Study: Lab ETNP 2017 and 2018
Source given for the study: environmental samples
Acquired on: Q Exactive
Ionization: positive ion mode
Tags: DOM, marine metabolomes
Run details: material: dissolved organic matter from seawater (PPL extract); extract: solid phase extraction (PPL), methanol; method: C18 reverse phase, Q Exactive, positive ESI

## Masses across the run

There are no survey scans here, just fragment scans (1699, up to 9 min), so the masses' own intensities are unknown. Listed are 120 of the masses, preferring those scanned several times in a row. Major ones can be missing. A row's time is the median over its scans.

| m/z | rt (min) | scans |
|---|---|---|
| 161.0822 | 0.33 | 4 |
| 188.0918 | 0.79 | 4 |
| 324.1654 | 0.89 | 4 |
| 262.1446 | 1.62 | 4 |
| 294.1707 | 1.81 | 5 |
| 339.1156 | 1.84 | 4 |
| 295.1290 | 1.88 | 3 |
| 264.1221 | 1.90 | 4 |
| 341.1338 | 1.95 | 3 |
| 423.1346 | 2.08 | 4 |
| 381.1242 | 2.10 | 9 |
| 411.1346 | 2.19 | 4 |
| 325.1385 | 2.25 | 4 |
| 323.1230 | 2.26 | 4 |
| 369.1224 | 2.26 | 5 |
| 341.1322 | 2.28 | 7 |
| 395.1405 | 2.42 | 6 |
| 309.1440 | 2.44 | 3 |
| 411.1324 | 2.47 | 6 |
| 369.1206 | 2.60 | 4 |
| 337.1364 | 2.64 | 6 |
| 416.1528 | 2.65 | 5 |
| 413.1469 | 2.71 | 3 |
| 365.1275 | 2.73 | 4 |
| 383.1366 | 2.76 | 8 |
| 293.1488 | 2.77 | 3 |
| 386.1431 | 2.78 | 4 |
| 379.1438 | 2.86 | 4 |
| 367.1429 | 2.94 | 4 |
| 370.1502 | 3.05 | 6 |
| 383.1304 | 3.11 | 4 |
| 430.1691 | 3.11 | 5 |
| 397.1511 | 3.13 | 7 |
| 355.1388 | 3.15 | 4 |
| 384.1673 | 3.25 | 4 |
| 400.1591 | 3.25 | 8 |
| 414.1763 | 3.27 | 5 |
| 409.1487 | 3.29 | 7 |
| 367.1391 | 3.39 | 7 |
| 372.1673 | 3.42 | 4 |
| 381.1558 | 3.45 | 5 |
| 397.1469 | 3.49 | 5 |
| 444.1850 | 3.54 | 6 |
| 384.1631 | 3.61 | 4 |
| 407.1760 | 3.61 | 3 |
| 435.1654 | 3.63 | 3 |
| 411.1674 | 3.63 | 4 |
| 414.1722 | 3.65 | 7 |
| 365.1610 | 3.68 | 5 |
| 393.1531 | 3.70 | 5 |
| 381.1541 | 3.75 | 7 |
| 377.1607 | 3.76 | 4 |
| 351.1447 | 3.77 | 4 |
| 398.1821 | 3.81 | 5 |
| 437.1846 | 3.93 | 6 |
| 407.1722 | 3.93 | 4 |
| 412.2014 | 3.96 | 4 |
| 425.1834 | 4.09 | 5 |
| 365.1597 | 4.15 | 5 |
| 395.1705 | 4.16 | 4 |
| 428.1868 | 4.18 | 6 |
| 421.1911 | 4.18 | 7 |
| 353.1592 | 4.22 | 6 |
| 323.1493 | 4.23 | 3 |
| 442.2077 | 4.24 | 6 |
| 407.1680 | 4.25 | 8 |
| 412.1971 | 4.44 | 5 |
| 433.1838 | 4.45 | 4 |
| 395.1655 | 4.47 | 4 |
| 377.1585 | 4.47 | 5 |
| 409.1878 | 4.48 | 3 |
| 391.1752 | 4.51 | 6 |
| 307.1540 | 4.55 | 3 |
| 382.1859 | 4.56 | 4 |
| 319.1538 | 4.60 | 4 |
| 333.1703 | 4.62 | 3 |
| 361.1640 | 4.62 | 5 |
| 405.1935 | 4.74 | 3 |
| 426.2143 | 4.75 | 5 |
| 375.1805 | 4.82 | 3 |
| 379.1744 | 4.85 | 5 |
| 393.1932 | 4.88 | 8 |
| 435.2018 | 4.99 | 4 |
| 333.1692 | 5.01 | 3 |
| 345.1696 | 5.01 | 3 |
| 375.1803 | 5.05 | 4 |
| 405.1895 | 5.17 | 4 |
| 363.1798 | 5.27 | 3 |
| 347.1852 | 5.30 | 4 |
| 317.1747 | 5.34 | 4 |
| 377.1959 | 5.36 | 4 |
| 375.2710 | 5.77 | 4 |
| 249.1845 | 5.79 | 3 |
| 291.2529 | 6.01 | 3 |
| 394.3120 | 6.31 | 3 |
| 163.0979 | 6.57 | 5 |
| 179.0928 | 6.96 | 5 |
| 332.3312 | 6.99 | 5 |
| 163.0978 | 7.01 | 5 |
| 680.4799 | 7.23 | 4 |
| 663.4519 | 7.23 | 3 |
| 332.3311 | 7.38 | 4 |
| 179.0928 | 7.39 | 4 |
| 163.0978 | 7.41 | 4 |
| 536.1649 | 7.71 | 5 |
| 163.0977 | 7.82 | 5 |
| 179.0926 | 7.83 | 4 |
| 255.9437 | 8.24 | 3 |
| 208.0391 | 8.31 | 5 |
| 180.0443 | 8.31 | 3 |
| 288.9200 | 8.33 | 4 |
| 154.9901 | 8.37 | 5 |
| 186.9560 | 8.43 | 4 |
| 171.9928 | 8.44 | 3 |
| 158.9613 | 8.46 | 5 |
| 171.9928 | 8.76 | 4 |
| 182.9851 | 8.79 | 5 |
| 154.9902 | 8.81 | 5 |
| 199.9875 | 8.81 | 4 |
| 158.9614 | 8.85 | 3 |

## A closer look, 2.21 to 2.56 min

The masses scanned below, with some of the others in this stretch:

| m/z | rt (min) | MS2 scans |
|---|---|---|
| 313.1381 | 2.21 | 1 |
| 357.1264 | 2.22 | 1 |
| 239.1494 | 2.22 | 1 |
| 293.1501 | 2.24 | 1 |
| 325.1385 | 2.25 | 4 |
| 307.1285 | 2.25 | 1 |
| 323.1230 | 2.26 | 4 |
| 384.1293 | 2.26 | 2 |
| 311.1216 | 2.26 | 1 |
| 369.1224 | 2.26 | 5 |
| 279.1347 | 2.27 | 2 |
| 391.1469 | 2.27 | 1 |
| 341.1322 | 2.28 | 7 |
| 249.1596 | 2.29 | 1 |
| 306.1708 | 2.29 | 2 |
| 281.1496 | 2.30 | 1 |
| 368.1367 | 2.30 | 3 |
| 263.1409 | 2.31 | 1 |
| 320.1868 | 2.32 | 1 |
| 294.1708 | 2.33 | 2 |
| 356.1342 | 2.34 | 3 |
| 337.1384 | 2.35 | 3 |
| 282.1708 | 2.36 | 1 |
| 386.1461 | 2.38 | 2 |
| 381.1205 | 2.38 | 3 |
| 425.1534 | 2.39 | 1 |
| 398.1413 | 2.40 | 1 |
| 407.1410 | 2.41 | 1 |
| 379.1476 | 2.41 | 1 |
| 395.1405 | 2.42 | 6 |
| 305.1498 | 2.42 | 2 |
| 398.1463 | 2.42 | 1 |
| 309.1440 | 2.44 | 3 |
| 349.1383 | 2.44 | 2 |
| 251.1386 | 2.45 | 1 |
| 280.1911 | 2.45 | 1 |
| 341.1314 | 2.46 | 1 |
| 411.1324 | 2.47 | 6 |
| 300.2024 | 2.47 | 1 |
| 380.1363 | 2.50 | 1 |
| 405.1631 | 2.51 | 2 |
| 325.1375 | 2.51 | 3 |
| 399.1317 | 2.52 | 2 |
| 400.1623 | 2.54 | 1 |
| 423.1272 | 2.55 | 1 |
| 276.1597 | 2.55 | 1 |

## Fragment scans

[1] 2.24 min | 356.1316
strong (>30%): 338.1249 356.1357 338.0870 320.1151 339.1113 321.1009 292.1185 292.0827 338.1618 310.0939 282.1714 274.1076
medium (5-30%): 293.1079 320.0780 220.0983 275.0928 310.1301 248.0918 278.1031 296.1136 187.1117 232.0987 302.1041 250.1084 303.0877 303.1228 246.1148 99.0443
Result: Best ion formula, uncertain: C16H22NO8+.
Fragment ions: 99.0443: C5H7O2+; 187.1117: C13H15O+ loss of C3H7NO7; 248.0918: C13H14NO4+ loss of C3H8O4; 250.1084: C13H16NO4+ loss of C3H6O4; 274.1076: C15H16NO4+; 275.0928: C15H15O5+; 278.1031: C14H16NO5+ loss of C2H6O3; 292.0827: C14H14NO6+; 292.1185: C15H18NO5+ loss of CH2O2 + H2O; 296.1136: C14H18NO6+ loss of C2H4O2; 303.0877: C16H15O6+ loss of 2 H2O + NH3; 310.0939: C14H16NO7+ loss of C2H6O; 310.1301: C15H20NO6+ loss of CH2O2; 338.1249: C16H20NO7+ loss of H2O; 356.1357: precursor

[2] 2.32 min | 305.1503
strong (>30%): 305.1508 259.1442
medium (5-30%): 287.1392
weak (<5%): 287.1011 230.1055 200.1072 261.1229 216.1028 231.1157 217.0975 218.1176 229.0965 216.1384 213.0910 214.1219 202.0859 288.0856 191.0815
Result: The ion is C16H21N2O4+.
Fragment ions: 200.1072: C13H14NO+ loss of C3H7NO3; 216.1028: C13H14NO2+ loss of C3H7NO2; 259.1442: C15H19N2O2+ loss of CH2O2; 261.1229: C14H17N2O3+ loss of C2H4O; 287.1392: C16H19N2O3+ loss of H2O; 305.1508: precursor
Chance of each structure for C16H20N2O4 [M+H]+: O=C1CC2OCC=C3CN4CCC5(C(=O)O)C(N1)C2C3CC45, p=0.06; CCC1=C(C=C2NC(=O)C(CCC(=O)O)=C2C)NC(=O)C1C, p=0.05; CCC1C(=O)NC(C=C2NC(=O)C(CCC(=O)O)=C2C)=C1C, p=0.04; something else, p=0.85

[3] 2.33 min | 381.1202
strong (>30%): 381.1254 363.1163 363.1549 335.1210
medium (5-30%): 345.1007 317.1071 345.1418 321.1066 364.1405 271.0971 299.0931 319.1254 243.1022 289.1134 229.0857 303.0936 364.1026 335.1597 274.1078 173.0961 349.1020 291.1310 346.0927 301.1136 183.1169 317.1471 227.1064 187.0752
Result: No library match. Formula: undetermined. Losses from the precursor: 2 H2O to 345.1007.

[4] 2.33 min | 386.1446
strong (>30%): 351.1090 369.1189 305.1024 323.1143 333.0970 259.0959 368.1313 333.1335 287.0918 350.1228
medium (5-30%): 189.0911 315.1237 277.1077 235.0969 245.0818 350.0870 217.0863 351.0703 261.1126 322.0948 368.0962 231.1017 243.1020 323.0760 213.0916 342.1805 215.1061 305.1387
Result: The ion is C17H24NO9+.
Fragment ions: 189.0911: C12H13O2+ loss of C5H11NO7; 213.0916: C14H13O2+; 215.1061: C14H15O2+ loss of C3H9NO7; 217.0863: C13H13O3+ loss of C4H11NO6; 231.1017: C14H15O3+ loss of C3H9NO6; 235.0969: C13H15O4+ loss of C4H9NO5; 243.1020: C15H15O3+; 245.0818: C14H13O4+; 259.0959: C15H15O4+; 261.1126: C15H17O4+ loss of C2H7NO5; 277.1077: C15H17O5+ loss of C2H7NO4; 287.0918: C16H15O5+; 305.1024: C16H17O6+; 323.0760: C15H15O8+; 323.1143: C16H19O7+ loss of CH5NO2; 333.0970: C17H17O7+ loss of 2 H2O + NH3; 350.1228: C17H20NO7+ loss of 2 H2O; 351.1090: C17H19O8+ loss of H2O + NH3; 369.1189: C17H21O9+ loss of NH3

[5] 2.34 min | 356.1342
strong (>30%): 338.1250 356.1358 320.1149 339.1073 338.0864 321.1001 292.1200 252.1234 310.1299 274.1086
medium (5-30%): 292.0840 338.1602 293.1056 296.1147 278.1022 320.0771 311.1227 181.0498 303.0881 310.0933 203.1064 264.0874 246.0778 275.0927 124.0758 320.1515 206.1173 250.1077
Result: Best ion formula, uncertain: C16H22NO8+.
Fragment ions: 124.0758: C7H10NO+; 181.0498: C9H9O4+ loss of C7H13NO4; 203.1064: C13H15O2+ loss of C3H7NO6; 206.1173: C12H16NO2+ loss of C4H6O6; 250.1077: C13H16NO4+ loss of C3H6O4; 252.1234: C13H18NO4+ loss of C3H4O4; 264.0874: C13H14NO5+ loss of C3H8O3; 274.1086: C15H16NO4+; 275.0927: C15H15O5+; 278.1022: C14H16NO5+ loss of C2H6O3; 303.0881: C16H15O6+ loss of 2 H2O + NH3; 310.0933: C14H16NO7+ loss of C2H6O; 310.1299: C15H20NO6+ loss of CH2O2; 338.1250: C16H20NO7+ loss of H2O; 339.1073: C16H19O8+ loss of NH3; 356.1358: precursor

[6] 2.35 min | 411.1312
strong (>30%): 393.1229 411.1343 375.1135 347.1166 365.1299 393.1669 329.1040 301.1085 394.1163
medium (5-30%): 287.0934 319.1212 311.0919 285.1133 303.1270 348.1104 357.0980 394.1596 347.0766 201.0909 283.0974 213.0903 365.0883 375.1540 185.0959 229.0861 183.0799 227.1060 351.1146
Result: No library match. Formula: undetermined. Losses from the precursor: HCl to 375.1540, C2H6O to 365.0883, CH2O2 + H2O to 347.1166.

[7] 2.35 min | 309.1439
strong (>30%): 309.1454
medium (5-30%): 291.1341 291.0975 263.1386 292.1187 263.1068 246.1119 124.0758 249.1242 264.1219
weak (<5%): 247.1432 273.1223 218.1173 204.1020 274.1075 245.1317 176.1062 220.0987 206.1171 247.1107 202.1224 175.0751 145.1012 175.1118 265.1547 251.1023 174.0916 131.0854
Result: The ion is C15H21N2O5+.
Fragment ions: 124.0758: C7H10NO+ loss of C8H11NO4; 131.0854: C10H11+ loss of C5H10N2O5; 145.1012: C11H13+ loss of C4H8N2O5; 174.0916: C11H12NO+ loss of C4H9NO4; 175.0751: C11H11O2+ loss of C4H10N2O3; 175.1118: C12H15O+ loss of C3H6N2O4; 176.1062: C11H14NO+ loss of C4H7NO4; 202.1224: C13H16NO+ loss of C2H5NO4; 204.1020: C12H14NO2+ loss of C3H7NO3; 206.1171: C12H16NO2+ loss of C3H5NO3; 218.1173: C13H16NO2+ loss of C2H5NO3; 220.0987: C15H12N2+•; 246.1119: C14H16NO3+ loss of CH5NO2; 247.1432: C14H19N2O2+ loss of CH2O3; 249.1242: C13H17N2O3+ loss of C2H4O2; 251.1023: C12H15N2O4+ loss of C3H6O; 263.1386: C14H19N2O3+ loss of CH2O2; 264.1219: C14H18NO4+ loss of CH3NO; 265.1547: C14H21N2O3+ loss of CO2; 273.1223: C15H17N2O3+ loss of 2 H2O; 274.1075: C15H16NO4+ loss of H2O + NH3; 291.1341: C15H19N2O4+ loss of H2O; 292.1187: C15H18NO5+ loss of NH3; 309.1454: precursor

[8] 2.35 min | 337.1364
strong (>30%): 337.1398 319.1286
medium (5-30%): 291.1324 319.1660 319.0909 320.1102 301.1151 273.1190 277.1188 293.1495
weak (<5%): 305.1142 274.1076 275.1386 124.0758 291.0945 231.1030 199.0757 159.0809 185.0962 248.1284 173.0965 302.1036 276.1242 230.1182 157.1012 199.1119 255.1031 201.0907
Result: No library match. Formula: undetermined. Losses from the precursor: NH3 to 320.1102, 2 H2O to 301.1151, CH2O2 to 291.1324, C2H6O to 291.0945. By mass alone: 157.1012 C12H13+, 124.0758 C7H10NO+.

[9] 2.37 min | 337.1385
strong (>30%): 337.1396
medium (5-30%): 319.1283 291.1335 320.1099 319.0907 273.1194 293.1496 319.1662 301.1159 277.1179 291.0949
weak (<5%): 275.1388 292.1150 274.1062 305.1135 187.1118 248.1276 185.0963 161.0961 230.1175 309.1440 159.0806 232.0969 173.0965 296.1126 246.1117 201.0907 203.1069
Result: Best ion formula, uncertain: C16H21N2O6+.
Fragment ions: 159.0806: C11H11O+ loss of C5H10N2O5; 161.0961: C11H13O+ loss of C5H8N2O5; 173.0965: C12H13O+ loss of C4H8N2O5; 185.0963: C13H13O+ loss of C3H8N2O5; 187.1118: C13H15O+ loss of C3H6N2O5; 201.0907: C13H13O2+ loss of C3H8N2O4; 203.1069: C13H15O2+ loss of C3H6N2O4; 230.1175: C14H16NO2+ loss of C2H5NO4; 232.0969: C13H14NO3+ loss of C3H7NO3; 246.1117: C14H16NO3+ loss of C2H5NO3; 248.1276: C14H18NO3+ loss of C2H3NO3; 273.1194: C12H19NO6+•; 274.1062: C15H16NO4+ loss of CH5NO2; 275.1388: C15H19N2O3+ loss of CH2O3; 277.1179: C14H17N2O4+ loss of C2H4O2; 291.1335: C15H19N2O4+ loss of CH2O2; 293.1496: C15H21N2O4+ loss of CO2; 296.1126: C14H18NO6+ loss of C2H3N; 305.1135: C15H17N2O5+ loss of CH4O; 309.1440: C15H21N2O5+ loss of CO; 319.1283: C16H19N2O5+ loss of H2O; 337.1396: precursor

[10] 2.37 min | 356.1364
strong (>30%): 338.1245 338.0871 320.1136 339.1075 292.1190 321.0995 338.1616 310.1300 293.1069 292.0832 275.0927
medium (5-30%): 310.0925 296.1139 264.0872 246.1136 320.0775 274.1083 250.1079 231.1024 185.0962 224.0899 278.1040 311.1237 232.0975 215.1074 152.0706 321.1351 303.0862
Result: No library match. Formula: undetermined. Losses from the precursor: H2O + NH3 to 321.0995, CH2O2 to 310.1300.

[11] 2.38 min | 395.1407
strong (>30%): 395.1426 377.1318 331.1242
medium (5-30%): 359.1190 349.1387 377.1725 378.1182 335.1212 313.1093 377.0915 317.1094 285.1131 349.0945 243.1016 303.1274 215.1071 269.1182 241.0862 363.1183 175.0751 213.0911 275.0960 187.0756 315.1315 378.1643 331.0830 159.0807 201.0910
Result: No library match. Tentative formulas, best first: C23H24O4P+, score 0.62; C19H21F2N2O5+, score 0.31. If C23H24O4P+: fragment formulas: 377.1318 C23H22O3P+, 159.0807 C11H11O+. Losses from the precursor: H2O to 377.1318, 2 H2O to 359.1190, C2H4O2 to 335.1212, CH2O2 + H2O to 331.1242.

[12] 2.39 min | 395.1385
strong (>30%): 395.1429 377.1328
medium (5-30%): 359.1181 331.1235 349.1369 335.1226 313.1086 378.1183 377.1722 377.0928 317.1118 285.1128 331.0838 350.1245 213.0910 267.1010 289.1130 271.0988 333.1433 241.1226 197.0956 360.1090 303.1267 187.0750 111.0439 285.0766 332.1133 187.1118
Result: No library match. Formula: undetermined. Losses from the precursor: 2 H2O to 359.1181, CH2O2 + H2O to 331.1235.

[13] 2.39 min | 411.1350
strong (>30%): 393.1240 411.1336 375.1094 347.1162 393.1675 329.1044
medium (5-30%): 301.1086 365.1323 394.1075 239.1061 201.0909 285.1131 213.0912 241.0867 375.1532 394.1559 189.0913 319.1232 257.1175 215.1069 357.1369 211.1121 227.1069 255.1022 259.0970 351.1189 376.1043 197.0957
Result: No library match. Tentative formulas, best first: C19H21F2N2O6+, score 0.08. Losses from the precursor: NH3 to 394.1075, H2O to 393.1240.

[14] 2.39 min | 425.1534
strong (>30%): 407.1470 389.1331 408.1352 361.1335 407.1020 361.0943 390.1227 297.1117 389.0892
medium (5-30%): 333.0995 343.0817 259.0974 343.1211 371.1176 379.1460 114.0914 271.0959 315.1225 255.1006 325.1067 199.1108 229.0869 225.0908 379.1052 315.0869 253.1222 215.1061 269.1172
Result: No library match. Formula: undetermined. Losses from the precursor: 2 H2O to 389.1331. By mass alone: 114.0914 C6H12NO+.

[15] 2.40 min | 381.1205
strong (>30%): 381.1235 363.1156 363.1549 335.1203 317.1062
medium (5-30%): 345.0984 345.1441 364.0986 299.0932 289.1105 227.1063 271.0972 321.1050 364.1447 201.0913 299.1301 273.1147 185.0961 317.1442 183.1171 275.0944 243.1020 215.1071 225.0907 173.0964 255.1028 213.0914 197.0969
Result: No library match. Formula: undetermined. Losses from the precursor: HCl to 345.1441, 2 H2O to 345.0984.

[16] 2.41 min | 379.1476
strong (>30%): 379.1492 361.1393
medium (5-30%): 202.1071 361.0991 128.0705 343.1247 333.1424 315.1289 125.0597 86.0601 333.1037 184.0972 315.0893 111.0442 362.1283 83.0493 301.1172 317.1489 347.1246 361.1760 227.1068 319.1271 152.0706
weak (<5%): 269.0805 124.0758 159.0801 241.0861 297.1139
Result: Best ion formula, uncertain: C18H23N2O7+. This scan alone may not settle the call.
Fragment ions: 83.0493: C5H7O+; 86.0601: C4H8NO+; 111.0442: C6H7O2+; 124.0758: C7H10NO+; 125.0597: C7H9O2+; 128.0705: C6H10NO2+; 152.0706: C8H10NO2+; 159.0801: C11H11O+; 184.0972: C9H14NO3+ loss of C9H9NO4; 202.1071: C9H16NO4+ loss of C9H7NO3; 227.1068: C15H15O2+ loss of C3H8N2O5; 241.0861: C15H13O3+ loss of C3H10N2O4; 269.0805: C16H13O4+; 301.1172: C16H17N2O4+ loss of C2H6O3; 317.1489: C17H21N2O4+ loss of CH2O3; 319.1271: C16H19N2O5+ loss of C2H4O2; 347.1246: C17H19N2O6+ loss of CH4O; 361.1393: C18H21N2O6+ loss of H2O; 379.1492: precursor

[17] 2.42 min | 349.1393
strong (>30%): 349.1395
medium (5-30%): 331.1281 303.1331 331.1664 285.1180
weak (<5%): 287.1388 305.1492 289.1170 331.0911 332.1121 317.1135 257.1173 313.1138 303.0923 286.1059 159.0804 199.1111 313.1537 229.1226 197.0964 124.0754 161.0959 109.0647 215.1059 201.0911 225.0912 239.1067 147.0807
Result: The ion is C17H21N2O6+. This scan alone may not settle the call.
Fragment ions: 109.0647: C7H9O+; 124.0754: C7H10NO+; 147.0807: C10H11O+; 159.0804: C11H11O+ loss of C6H10N2O5; 161.0959: C11H13O+ loss of C6H8N2O5; 197.0964: C14H13O+ loss of C3H8N2O5; 199.1111: C14H15O+ loss of C3H6N2O5; 201.0911: C13H13O2+ loss of C4H8N2O4; 215.1059: C14H15O2+ loss of C3H6N2O4; 225.0912: C15H13O2+ loss of C2H8N2O4; 229.1226: C15H17O2+ loss of C2H4N2O4; 239.1067: C16H15O2+ loss of CH6N2O4; 257.1173: C16H17O3+ loss of CH4N2O3; 286.1059: C16H16NO4+ loss of CH5NO2; 287.1388: C16H19N2O3+ loss of CH2O3; 289.1170: C15H17N2O4+ loss of C2H4O2; 303.1331: C16H19N2O4+ loss of CH2O2; 305.1492: C16H21N2O4+ loss of CO2; 317.1135: C16H17N2O5+ loss of CH4O; 331.1281: C17H19N2O5+ loss of H2O; 332.1121: C17H18NO6+ loss of NH3; 349.1395: precursor

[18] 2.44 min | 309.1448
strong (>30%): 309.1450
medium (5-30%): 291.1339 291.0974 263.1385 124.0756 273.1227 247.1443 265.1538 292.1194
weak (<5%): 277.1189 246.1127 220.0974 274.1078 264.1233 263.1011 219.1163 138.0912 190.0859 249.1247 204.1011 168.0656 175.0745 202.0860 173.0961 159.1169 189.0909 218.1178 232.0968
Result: The ion is C15H21N2O5+.
Fragment ions: 124.0756: C7H10NO+ loss of C8H11NO4; 138.0912: C8H12NO+ loss of C7H9NO4; 159.1169: C12H15+ loss of C3H6N2O5; 168.0656: C8H10NO3+ loss of C7H11NO2; 173.0961: C12H13O+ loss of C3H8N2O4; 175.0745: C11H11O2+ loss of C4H10N2O3; 189.0909: C12H13O2+ loss of C3H8N2O3; 190.0859: C11H12NO2+ loss of C4H9NO3; 202.0860: C12H12NO2+ loss of C3H9NO3; 204.1011: C12H14NO2+ loss of C3H7NO3; 218.1178: C13H16NO2+ loss of C2H5NO3; 220.0974: C12H14NO3+ loss of C3H7NO2; 232.0968: C13H14NO3+ loss of C2H7NO2; 246.1127: C14H16NO3+ loss of CH5NO2; 247.1443: C14H19N2O2+ loss of CH2O3; 249.1247: C13H17N2O3+ loss of C2H4O2; 263.1385: C14H19N2O3+ loss of CH2O2; 264.1233: C14H18NO4+ loss of CH3NO; 265.1538: C14H21N2O3+ loss of CO2; 273.1227: C15H17N2O3+ loss of 2 H2O; 274.1078: C15H16NO4+ loss of H2O + NH3; 277.1189: C14H17N2O4+ loss of CH4O; 291.1339: C15H19N2O4+ loss of H2O; 292.1194: C15H18NO5+ loss of NH3; 309.1450: precursor

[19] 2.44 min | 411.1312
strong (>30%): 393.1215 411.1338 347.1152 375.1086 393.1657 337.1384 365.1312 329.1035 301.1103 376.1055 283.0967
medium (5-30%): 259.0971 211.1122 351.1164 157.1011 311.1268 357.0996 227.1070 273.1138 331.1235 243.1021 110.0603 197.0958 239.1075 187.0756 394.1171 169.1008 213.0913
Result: C15H17F2N8O4+ fits the precursor's mass; [M+H]+ of C15H16F2N8O4. Structure not assigned.
Fragment ions: 283.0967: C7H13F2N6O4+ loss of C8H4N2; 301.1103: C12H15F2N4O3+ loss of C3H2N4O; 331.1235: C14H13F2N8+ loss of CH4O4; 337.1384: C12H17N8O4+ loss of C3F2; 375.1086: C15H14FN7O4+•; 393.1215: C15H15F2N8O3+ loss of H2O; 411.1338: precursor

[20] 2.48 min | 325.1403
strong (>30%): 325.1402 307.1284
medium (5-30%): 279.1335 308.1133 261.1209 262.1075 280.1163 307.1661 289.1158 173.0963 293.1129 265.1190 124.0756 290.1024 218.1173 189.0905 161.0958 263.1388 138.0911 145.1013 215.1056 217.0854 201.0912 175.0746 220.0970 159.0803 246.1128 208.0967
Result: The ion is C15H21N2O6+.
Fragment ions: 124.0756: C7H10NO+; 138.0911: C8H12NO+ loss of C7H9NO5; 145.1013: C11H13+ loss of C4H8N2O6; 159.0803: C11H11O+ loss of C4H10N2O5; 161.0958: C11H13O+ loss of C4H8N2O5; 173.0963: C12H13O+ loss of C3H8N2O5; 175.0746: C11H11O2+ loss of C4H10N2O4; 189.0905: C12H13O2+ loss of C3H8N2O4; 201.0912: C13H13O2+ loss of C2H8N2O4; 208.0967: C11H14NO3+ loss of C4H7NO3; 215.1056: C14H15O2+ loss of CH6N2O4; 217.0854: C13H13O3+ loss of C2H8N2O3; 218.1173: C13H16NO2+ loss of C2H5NO4; 220.0970: C12H14NO3+ loss of C3H7NO3; 246.1128: C14H16NO3+ loss of CH5NO3; 262.1075: C14H16NO4+ loss of CH5NO2; 263.1388: C14H19N2O3+ loss of CH2O3; 265.1190: C13H17N2O4+ loss of C2H4O2; 279.1335: C14H19N2O4+ loss of CH2O2; 290.1024: C15H16NO5+ loss of H2O + NH3; 293.1129: C14H17N2O5+ loss of CH4O; 307.1284: C15H19N2O5+ loss of H2O; 308.1133: C15H18NO6+ loss of NH3; 325.1402: precursor

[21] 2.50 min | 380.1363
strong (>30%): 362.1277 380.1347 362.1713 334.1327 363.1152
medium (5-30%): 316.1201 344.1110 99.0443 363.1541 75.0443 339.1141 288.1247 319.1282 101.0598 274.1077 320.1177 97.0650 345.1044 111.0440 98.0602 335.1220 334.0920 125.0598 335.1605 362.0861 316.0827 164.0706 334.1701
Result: Best ion formula, uncertain: C18H23ClN3O4+.
Fragment ions: 75.0443: C3H7O2+; 97.0650: C6H9O+; 98.0602: C5H8NO+; 99.0443: C5H7O2+; 101.0598: C5H9O2+; 111.0440: C6H7O2+; 125.0598: C7H9O2+; 164.0706: C9H10NO2+; 274.1077: C15H16NO4+ loss of C3H7ClN2; 288.1247: C16H19ClN3+ loss of C2H4O4; 316.1201: C17H19ClN3O+ loss of CH2O2 + H2O; 334.1327: C17H21ClN3O2+ loss of CH2O2; 362.1277: C18H21ClN3O3+ loss of H2O; 380.1347: precursor

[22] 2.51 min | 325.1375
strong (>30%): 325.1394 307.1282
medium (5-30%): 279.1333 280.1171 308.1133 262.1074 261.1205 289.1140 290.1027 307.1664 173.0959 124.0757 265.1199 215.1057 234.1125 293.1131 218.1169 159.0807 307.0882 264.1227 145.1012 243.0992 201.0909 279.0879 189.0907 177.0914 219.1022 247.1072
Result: The ion is C15H21N2O6+.
Fragment ions: 124.0757: C7H10NO+; 145.1012: C11H13+ loss of C4H8N2O6; 159.0807: C11H11O+ loss of C4H10N2O5; 173.0959: C12H13O+ loss of C3H8N2O5; 177.0914: C11H13O2+ loss of C4H8N2O4; 189.0907: C12H13O2+ loss of C3H8N2O4; 201.0909: C13H13O2+ loss of C2H8N2O4; 215.1057: C14H15O2+ loss of CH6N2O4; 218.1169: C13H16NO2+ loss of C2H5NO4; 219.1022: C13H15O3+ loss of C2H6N2O3; 234.1125: C13H16NO3+ loss of C2H5NO3; 247.1072: C13H15N2O3+ loss of C2H6O3; 262.1074: C14H16NO4+ loss of CH5NO2; 264.1227: C14H18NO4+ loss of CH3NO2; 279.0879: C14H15O6+ loss of CH6N2; 279.1333: C14H19N2O4+ loss of CH2O2; 280.1171: C14H18NO5+ loss of CH3NO; 290.1027: C15H16NO5+ loss of H2O + NH3; 293.1131: C14H17N2O5+ loss of CH4O; 307.1282: C15H19N2O5+ loss of H2O; 308.1133: C15H18NO6+ loss of NH3; 325.1394: precursor

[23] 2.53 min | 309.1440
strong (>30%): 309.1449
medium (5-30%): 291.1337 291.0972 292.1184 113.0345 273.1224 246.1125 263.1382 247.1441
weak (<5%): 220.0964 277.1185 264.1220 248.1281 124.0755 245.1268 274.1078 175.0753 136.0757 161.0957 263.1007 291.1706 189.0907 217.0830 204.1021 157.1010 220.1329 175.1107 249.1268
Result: The ion is C15H21N2O5+.
Fragment ions: 113.0345: C4H5N2O2+ loss of C11H16O3; 124.0755: C7H10NO+ loss of C8H11NO4; 136.0757: C8H10NO+ loss of C7H11NO4; 157.1010: C12H13+ loss of C3H8N2O5; 161.0957: C11H13O+ loss of C4H8N2O4; 175.0753: C11H11O2+ loss of C4H10N2O3; 189.0907: C12H13O2+ loss of C3H8N2O3; 204.1021: C12H14NO2+ loss of C3H7NO3; 217.0830: C8H13N2O5+ loss of C7H8; 220.0964: C12H14NO3+ loss of C3H7NO2; 220.1329: C13H18NO2+ loss of C2H3NO3; 246.1125: C14H16NO3+ loss of CH5NO2; 247.1441: C14H19N2O2+ loss of CH2O3; 248.1281: C14H18NO3+ loss of CH3NO2; 263.1382: C14H19N2O3+ loss of CH2O2; 264.1220: C14H18NO4+ loss of CH3NO; 273.1224: C15H17N2O3+ loss of 2 H2O; 274.1078: C15H16NO4+ loss of H2O + NH3; 277.1185: C14H17N2O4+ loss of CH4O; 291.1337: C15H19N2O4+ loss of H2O; 292.1184: C15H18NO5+ loss of NH3; 309.1449: precursor

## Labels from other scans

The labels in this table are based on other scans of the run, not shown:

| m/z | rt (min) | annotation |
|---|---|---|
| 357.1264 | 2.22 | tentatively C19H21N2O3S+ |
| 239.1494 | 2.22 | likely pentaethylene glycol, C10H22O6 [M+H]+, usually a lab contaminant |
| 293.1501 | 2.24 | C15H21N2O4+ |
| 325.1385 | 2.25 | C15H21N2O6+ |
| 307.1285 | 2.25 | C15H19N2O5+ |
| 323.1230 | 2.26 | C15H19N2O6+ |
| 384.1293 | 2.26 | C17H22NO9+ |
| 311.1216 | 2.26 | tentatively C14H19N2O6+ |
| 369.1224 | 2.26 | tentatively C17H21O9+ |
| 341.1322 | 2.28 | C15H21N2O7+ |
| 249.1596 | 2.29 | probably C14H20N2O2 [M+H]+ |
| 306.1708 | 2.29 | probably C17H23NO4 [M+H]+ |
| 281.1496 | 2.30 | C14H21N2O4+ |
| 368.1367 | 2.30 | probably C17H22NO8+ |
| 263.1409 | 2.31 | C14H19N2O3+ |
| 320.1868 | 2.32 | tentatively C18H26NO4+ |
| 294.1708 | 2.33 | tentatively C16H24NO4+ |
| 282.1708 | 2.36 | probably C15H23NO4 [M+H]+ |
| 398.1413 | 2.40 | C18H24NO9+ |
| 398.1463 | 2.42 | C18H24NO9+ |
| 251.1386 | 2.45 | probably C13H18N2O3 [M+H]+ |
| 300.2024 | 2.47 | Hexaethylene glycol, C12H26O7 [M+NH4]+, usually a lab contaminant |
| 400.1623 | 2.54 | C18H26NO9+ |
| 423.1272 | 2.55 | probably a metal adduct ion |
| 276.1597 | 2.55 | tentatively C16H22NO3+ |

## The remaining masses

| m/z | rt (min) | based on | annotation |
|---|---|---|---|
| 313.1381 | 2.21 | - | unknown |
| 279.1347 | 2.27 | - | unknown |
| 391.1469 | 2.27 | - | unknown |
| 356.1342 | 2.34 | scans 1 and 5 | tentatively C16H22NO8+ |
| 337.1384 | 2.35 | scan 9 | tentatively C16H21N2O6+ |
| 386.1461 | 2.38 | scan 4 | C17H24NO9+ |
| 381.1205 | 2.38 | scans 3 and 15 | unknown |
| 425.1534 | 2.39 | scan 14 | unknown |
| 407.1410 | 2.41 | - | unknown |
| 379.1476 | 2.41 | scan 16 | tentatively C18H23N2O7+ |
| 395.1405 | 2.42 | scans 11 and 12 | unknown |
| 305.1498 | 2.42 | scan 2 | C16H21N2O4+ |
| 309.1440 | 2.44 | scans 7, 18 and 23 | C15H21N2O5+ |
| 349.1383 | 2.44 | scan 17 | probably C17H21N2O6+ |
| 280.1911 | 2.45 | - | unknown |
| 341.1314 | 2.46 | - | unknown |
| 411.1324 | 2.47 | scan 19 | probably C15H16F2N8O4 [M+H]+ |
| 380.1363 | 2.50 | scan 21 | tentatively C18H23ClN3O4+ |
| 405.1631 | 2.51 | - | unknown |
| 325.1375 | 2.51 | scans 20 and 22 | C15H21N2O6+ |
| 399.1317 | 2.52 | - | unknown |